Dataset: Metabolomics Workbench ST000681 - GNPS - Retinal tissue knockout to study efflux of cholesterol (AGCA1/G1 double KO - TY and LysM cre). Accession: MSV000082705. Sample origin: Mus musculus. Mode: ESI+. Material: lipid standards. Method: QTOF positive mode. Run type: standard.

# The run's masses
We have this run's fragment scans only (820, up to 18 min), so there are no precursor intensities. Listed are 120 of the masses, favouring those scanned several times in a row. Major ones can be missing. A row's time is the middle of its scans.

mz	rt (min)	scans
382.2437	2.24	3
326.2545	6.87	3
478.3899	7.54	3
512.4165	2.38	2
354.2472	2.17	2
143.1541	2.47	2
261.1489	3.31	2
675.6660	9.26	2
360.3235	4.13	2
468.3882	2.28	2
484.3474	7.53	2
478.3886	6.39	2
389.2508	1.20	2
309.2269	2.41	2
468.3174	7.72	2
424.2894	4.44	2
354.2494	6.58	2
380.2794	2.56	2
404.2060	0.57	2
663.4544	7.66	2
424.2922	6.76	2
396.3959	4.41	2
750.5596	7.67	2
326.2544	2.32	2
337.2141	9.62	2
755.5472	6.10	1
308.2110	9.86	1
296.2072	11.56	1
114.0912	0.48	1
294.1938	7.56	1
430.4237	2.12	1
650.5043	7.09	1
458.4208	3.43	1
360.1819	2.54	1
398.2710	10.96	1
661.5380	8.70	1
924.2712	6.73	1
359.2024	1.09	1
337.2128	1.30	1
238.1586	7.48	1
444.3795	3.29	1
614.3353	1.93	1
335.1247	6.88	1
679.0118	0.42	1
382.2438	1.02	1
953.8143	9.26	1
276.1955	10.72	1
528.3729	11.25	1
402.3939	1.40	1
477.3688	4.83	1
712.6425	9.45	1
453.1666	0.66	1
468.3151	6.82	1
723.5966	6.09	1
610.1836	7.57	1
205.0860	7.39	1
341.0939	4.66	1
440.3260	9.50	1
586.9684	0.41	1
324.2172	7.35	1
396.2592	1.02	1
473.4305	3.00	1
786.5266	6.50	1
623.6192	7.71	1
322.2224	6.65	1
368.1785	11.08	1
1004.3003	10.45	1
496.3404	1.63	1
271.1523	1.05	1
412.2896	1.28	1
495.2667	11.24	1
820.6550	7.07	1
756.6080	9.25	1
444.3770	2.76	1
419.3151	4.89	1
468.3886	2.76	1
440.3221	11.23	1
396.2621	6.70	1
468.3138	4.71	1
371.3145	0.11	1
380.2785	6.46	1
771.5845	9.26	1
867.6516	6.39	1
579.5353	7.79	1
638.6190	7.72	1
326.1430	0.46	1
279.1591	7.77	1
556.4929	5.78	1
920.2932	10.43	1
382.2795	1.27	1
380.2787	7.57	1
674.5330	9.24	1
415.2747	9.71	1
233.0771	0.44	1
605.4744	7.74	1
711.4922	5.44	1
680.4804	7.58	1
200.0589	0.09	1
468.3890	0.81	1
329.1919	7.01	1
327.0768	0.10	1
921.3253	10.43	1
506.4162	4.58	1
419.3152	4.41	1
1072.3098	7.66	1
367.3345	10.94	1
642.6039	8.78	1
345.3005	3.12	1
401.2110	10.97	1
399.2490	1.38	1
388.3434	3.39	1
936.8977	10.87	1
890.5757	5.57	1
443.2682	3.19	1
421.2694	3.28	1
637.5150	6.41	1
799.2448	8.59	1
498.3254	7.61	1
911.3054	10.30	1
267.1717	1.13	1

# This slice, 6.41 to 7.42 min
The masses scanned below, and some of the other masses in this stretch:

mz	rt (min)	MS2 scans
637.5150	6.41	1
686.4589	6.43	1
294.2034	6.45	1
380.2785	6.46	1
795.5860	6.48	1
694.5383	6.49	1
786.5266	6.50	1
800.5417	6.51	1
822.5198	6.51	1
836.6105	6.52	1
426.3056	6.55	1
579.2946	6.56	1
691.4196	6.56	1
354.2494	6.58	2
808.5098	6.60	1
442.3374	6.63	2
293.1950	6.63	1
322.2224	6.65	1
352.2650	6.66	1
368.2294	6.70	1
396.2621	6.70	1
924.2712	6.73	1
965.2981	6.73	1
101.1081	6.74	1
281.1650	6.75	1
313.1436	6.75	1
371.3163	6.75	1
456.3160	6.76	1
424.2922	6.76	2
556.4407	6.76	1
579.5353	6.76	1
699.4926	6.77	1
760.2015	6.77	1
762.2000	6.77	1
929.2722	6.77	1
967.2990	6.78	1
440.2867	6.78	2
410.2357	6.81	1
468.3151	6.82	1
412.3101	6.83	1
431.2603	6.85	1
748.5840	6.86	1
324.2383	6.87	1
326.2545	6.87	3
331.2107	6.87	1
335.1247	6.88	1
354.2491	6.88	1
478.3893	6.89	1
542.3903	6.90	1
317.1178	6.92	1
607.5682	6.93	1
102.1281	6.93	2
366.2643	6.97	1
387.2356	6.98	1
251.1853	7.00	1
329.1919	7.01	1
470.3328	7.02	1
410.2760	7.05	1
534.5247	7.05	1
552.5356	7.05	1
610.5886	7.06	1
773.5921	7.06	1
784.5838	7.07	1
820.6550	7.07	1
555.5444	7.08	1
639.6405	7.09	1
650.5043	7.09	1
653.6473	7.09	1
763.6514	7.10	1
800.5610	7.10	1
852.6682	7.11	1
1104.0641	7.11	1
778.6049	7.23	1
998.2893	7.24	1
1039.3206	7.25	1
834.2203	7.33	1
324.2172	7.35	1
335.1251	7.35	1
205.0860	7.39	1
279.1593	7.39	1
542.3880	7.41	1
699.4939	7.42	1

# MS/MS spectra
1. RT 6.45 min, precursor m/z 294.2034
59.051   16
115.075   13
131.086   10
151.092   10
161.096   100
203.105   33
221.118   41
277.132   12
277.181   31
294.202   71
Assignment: Best ion formula, uncertain: C15H29NNaO3+.

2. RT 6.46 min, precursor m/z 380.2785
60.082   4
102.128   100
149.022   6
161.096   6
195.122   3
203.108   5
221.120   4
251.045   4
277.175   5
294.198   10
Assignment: Formula candidates: C22H38NO4+ 0.53. Under C22H38NO4+: assigned product ions: 161.096 C11H13O+, 149.022 C8H5O3+, 102.128 C6H16N+.

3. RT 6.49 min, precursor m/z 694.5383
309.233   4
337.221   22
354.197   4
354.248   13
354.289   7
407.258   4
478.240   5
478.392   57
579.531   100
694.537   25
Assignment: Best ion formula, uncertain: C37H77NO8P+.

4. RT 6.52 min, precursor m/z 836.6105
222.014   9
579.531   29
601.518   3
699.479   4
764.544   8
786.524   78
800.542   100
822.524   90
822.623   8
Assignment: Best ion formula, uncertain: C48H85NO8P+. The selected precursor is its M+2 isotope peak.

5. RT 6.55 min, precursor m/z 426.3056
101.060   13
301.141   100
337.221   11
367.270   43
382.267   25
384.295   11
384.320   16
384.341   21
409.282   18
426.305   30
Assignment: Precursor loses C2H2O to 384.295. By mass alone: 101.060 C5H9O2+.

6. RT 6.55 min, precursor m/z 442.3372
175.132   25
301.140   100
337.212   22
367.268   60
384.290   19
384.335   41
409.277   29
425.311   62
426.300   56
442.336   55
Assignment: Best ion formula, uncertain: C21H48NO8+. This scan alone may not settle the call. Some main peaks are unassigned, so the spectrum may be mixed.

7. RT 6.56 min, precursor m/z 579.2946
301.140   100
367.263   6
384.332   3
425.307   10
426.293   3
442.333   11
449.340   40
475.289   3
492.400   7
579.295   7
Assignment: The ion is C32H44NaO8+. This scan alone may not settle the call.
Assigned peaks:
- m/z 301.140 C16H22NaO4+
- m/z 367.263 C25H35O2+
- m/z 425.307 C28H41O3+
- m/z 579.295 precursor

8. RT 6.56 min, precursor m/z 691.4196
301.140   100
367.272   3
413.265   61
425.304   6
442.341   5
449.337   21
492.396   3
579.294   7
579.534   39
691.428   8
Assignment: Best ion formula, uncertain: C40H60NaO8+.
Assigned peaks:
- m/z 301.140 C16H22NaO4+
- m/z 413.265 C24H38NaO4+
- m/z 449.337 C29H46NaO2+
- m/z 579.294 C32H44NaO8+

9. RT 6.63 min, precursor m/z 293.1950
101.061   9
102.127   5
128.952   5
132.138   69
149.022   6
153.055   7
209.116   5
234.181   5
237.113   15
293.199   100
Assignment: By mass alone: 132.138 C7H18NO+, 102.127 C6H16N+.

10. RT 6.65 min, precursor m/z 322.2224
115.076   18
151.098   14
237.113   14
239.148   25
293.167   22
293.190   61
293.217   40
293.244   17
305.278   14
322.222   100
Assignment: No confident match or formula.

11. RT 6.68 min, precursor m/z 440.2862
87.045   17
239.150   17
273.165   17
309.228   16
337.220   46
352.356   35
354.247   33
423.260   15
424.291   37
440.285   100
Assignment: Precursor loses NH3 to 423.260.

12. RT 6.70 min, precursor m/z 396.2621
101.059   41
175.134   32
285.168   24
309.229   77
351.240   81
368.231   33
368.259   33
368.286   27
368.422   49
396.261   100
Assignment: Precursor loses C2H4 to 368.231, CH3NO to 351.240.

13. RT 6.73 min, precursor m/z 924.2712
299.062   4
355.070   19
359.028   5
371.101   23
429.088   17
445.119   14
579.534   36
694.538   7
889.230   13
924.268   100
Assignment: Reads as siloxane background ion. This scan alone may not settle the call.

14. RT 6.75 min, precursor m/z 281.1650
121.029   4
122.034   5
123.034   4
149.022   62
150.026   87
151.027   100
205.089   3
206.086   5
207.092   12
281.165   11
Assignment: Best ion formula, uncertain: C16H23O4+. The selected precursor is its M+2 isotope peak.

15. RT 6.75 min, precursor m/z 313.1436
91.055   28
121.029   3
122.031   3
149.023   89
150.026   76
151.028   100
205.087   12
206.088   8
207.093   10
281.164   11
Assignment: The ion is C19H21O4+. This scan alone may not settle the call. Some main peaks are unassigned, so the spectrum may be mixed.

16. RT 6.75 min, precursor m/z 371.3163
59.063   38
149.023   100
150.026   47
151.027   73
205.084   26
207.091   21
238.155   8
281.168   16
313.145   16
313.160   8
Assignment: Best ion formula, uncertain: C22H43O4+. This scan alone may not settle the call. Some main peaks are unassigned, so the spectrum may be mixed.

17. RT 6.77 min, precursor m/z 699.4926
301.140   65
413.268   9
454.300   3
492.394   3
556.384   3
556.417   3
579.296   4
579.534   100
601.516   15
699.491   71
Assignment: A weak lead: PA 34:0, C37H73O8P, [M+Na]+.
Assigned peaks:
- m/z 413.268 C19H42O7P+
- m/z 579.534 C35H72NaO4+
- m/z 601.516 C37H70NaO4+ loss of H3PO4
- m/z 699.491 precursor

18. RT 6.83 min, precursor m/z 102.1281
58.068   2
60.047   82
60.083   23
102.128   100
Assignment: Best ion formula, uncertain: C6H16N+. Some main peaks are unassigned, so the spectrum may be mixed.

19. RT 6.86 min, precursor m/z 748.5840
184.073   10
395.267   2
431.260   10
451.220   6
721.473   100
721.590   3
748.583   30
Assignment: Best ion formula, uncertain: C41H83NO8P+. Some main peaks are unassigned, so the spectrum may be mixed.

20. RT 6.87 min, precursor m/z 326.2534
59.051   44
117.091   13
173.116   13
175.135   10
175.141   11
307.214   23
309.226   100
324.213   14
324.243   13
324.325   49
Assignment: Precursor loses NH3 to 309.226. By mass alone: 117.091 C6H13O2+.

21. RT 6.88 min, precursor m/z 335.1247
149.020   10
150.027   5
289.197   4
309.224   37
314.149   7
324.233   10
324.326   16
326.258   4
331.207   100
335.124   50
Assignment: The ion is C19H20NaO4+. Another ion of the same compound would help confirm this. Some main peaks are unassigned, so the spectrum may be mixed.

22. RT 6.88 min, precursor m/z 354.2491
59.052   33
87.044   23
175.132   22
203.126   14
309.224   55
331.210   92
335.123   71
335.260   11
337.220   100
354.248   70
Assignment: Best ion formula, uncertain: C16H36NO7+. The call may need more than this one scan. Some main peaks are unassigned, so the spectrum may be mixed.

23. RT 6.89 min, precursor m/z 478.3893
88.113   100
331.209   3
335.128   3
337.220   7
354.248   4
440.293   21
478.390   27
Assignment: Best ion formula, uncertain: C29H52NO4+.
Assigned peaks:
- m/z 88.113 C5H14N+
- m/z 478.390 precursor

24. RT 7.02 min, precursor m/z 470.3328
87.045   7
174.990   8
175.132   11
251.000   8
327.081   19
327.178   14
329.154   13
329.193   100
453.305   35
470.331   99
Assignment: Precursor loses NH3 to 453.305. By mass alone: 87.045 C4H7O2+.

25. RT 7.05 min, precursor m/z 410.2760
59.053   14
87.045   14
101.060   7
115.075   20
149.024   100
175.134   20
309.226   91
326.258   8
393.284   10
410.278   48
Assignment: By mass alone: 101.060 C5H9O2+.

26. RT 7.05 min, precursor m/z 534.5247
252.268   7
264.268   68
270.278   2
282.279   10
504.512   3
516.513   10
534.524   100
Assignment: The ion is C35H68NO2+. Likely class: Sphingolipids.
Assigned peaks:
- m/z 252.268 C17H34N+
- m/z 264.268 C18H34N+
- m/z 282.279 C18H36NO+
- m/z 504.512 C34H66NO+ loss of CH2O
- m/z 516.513 C35H66NO+ loss of H2O
- m/z 534.524 precursor

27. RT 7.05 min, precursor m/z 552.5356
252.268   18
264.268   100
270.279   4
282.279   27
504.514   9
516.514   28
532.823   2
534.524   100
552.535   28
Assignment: The fragments point to ceramide: Cer 18:1;O2/17:0, C35H69NO3, [M+H]+.
Assigned peaks:
- m/z 252.268 C17H34N+
- m/z 264.268 C18H34N+
- m/z 270.279 C17H36NO+
- m/z 282.279 C18H36NO+
- m/z 504.514 C34H66NO+ loss of CH4O2
- m/z 516.514 C35H66NO+ loss of 2 H2O
- m/z 534.524 C35H68NO2+ loss of H2O
- m/z 552.535 precursor

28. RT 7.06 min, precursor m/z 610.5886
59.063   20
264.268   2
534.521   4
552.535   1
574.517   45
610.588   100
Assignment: Reads as inorganic or metal-containing ion.

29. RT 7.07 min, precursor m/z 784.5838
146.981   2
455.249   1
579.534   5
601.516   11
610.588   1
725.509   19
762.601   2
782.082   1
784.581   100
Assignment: Best ion formula, uncertain: C42H84NNaO8P+.
Assigned peaks:
- m/z 146.981 C2H5NaO4P+
- m/z 610.588 C40H77NNaO+
- m/z 725.509 C39H75NaO8P+ loss of C3H9N
- m/z 784.581 precursor

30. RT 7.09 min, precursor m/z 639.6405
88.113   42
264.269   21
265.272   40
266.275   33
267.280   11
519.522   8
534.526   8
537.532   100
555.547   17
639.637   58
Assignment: Reads as inorganic or metal-containing ion. This scan alone may not settle the call.

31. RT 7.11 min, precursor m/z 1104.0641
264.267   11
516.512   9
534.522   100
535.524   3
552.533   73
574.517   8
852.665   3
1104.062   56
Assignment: Appears at about the same time as scan 27, and together they fit one molecule, C35H69NO3, as [M+H]+ there and [2M+H]+ here. So this ion is probably C70H139N2O6+.

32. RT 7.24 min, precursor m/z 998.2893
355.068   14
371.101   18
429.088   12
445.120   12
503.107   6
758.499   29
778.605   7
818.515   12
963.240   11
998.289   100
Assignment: Reads as siloxane background ion. This scan alone may not settle the call.

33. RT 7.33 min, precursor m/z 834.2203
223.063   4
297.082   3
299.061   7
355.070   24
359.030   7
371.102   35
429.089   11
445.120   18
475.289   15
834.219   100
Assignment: Reads as siloxane background ion.

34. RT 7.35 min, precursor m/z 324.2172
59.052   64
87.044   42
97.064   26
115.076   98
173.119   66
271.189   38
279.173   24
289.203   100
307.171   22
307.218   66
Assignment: Best ion formula, uncertain: C18H30NO4+.

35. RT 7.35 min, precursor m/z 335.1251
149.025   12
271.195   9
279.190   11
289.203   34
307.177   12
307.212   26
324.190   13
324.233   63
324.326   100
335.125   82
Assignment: The ion is C19H20NaO4+. Another ion of the same compound would help confirm this. Some main peaks are unassigned, so the spectrum may be mixed.

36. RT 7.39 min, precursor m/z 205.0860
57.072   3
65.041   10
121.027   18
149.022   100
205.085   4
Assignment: Best ion formula, uncertain: C12H13O3+. Possibly formed in the source.

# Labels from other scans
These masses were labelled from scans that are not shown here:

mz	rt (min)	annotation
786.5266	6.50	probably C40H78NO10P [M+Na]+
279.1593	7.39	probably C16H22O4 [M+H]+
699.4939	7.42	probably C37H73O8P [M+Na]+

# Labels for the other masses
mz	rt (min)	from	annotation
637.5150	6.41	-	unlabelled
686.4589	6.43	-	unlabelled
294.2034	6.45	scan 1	tentatively C15H29NNaO3+
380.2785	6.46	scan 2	unlabelled
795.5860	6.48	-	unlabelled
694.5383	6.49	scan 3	tentatively C37H77NO8P+
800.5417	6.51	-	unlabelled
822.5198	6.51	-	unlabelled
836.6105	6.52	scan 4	perhaps an isotope peak of C48H85NO8P+
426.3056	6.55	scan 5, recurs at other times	unlabelled (perhaps background, or a peak's tail)
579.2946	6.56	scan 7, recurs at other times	probably C32H44NaO8+ (perhaps background, or a peak's tail)
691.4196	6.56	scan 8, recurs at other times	tentatively C40H60NaO8+ (perhaps background, or a peak's tail)
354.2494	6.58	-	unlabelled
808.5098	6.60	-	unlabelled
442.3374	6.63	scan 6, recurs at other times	tentatively C21H48NO8+ (the spectrum may be mixed) (perhaps background, or a peak's tail)
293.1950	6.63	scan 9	unlabelled
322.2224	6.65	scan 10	unlabelled
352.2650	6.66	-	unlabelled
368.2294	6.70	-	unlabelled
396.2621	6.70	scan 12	unlabelled
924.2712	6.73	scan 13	probably a siloxane background ion
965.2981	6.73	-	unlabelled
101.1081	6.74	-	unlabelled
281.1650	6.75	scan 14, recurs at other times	perhaps an isotope peak of C16H23O4+ (perhaps background, or a peak's tail)
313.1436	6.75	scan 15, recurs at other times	probably C19H21O4+ (the spectrum may be mixed) (perhaps background, or a peak's tail)
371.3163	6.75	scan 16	tentatively C22H43O4+ (the spectrum may be mixed)
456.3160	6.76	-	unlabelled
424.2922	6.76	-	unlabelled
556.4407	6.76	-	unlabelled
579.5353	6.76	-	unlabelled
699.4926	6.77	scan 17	tentatively PA 34:0, C37H73O8P [M+Na]+
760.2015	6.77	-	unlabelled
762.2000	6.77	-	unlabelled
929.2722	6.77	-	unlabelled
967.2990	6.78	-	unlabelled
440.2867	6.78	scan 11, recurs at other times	unlabelled (perhaps background, or a peak's tail)
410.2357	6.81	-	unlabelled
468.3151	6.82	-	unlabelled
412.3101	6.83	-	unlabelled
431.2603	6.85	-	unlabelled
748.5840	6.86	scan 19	tentatively C41H83NO8P+ (the spectrum may be mixed)
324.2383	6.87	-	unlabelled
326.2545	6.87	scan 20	unlabelled
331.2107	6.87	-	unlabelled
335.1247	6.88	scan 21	probably C19H20NaO4+ (the spectrum may be mixed)
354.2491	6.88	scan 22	tentatively C16H36NO7+ (the spectrum may be mixed)
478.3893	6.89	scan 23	tentatively C29H52NO4+
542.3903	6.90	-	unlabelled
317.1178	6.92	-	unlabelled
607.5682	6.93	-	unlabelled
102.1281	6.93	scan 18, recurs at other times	tentatively C6H16N+ (the spectrum may be mixed) (perhaps background, or a peak's tail)
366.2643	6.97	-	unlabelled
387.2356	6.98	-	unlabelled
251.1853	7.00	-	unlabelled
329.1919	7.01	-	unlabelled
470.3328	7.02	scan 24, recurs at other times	unlabelled (perhaps background, or a peak's tail)
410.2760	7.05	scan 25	unlabelled
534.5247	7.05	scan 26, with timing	probably [M+H-H2O]+ of the molecule that gives 552.5356 (Cer 18:1;O2/17:0)
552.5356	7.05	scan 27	Cer 18:1;O2/17:0, C35H69NO3 [M+H]+
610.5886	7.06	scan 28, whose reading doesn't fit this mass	unlabelled
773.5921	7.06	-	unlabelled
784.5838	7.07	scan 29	tentatively C42H84NNaO8P+
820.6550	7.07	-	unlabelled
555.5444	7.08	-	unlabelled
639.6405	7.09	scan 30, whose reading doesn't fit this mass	unlabelled
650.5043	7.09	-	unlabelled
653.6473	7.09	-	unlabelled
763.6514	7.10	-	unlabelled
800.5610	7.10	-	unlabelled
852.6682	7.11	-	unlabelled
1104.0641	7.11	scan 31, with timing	probably [2M+H]+ of the molecule that gives 552.5356 (Cer 18:1;O2/17:0)
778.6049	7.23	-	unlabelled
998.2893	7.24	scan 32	probably a siloxane background ion
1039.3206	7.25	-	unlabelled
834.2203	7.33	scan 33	probably a siloxane background ion
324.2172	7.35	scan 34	tentatively C18H30NO4+
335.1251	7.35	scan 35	probably C19H20NaO4+ (the spectrum may be mixed)
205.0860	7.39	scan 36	tentatively C12H13O3+
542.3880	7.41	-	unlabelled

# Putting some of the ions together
- At 7.05 min, 3 masses probably come from one molecule, Cer 18:1;O2/17:0 (C35H69NO3): 552.5356 [M+H]+, 534.5247 [M+H-H2O]+ and 1104.0641 [2M+H]+.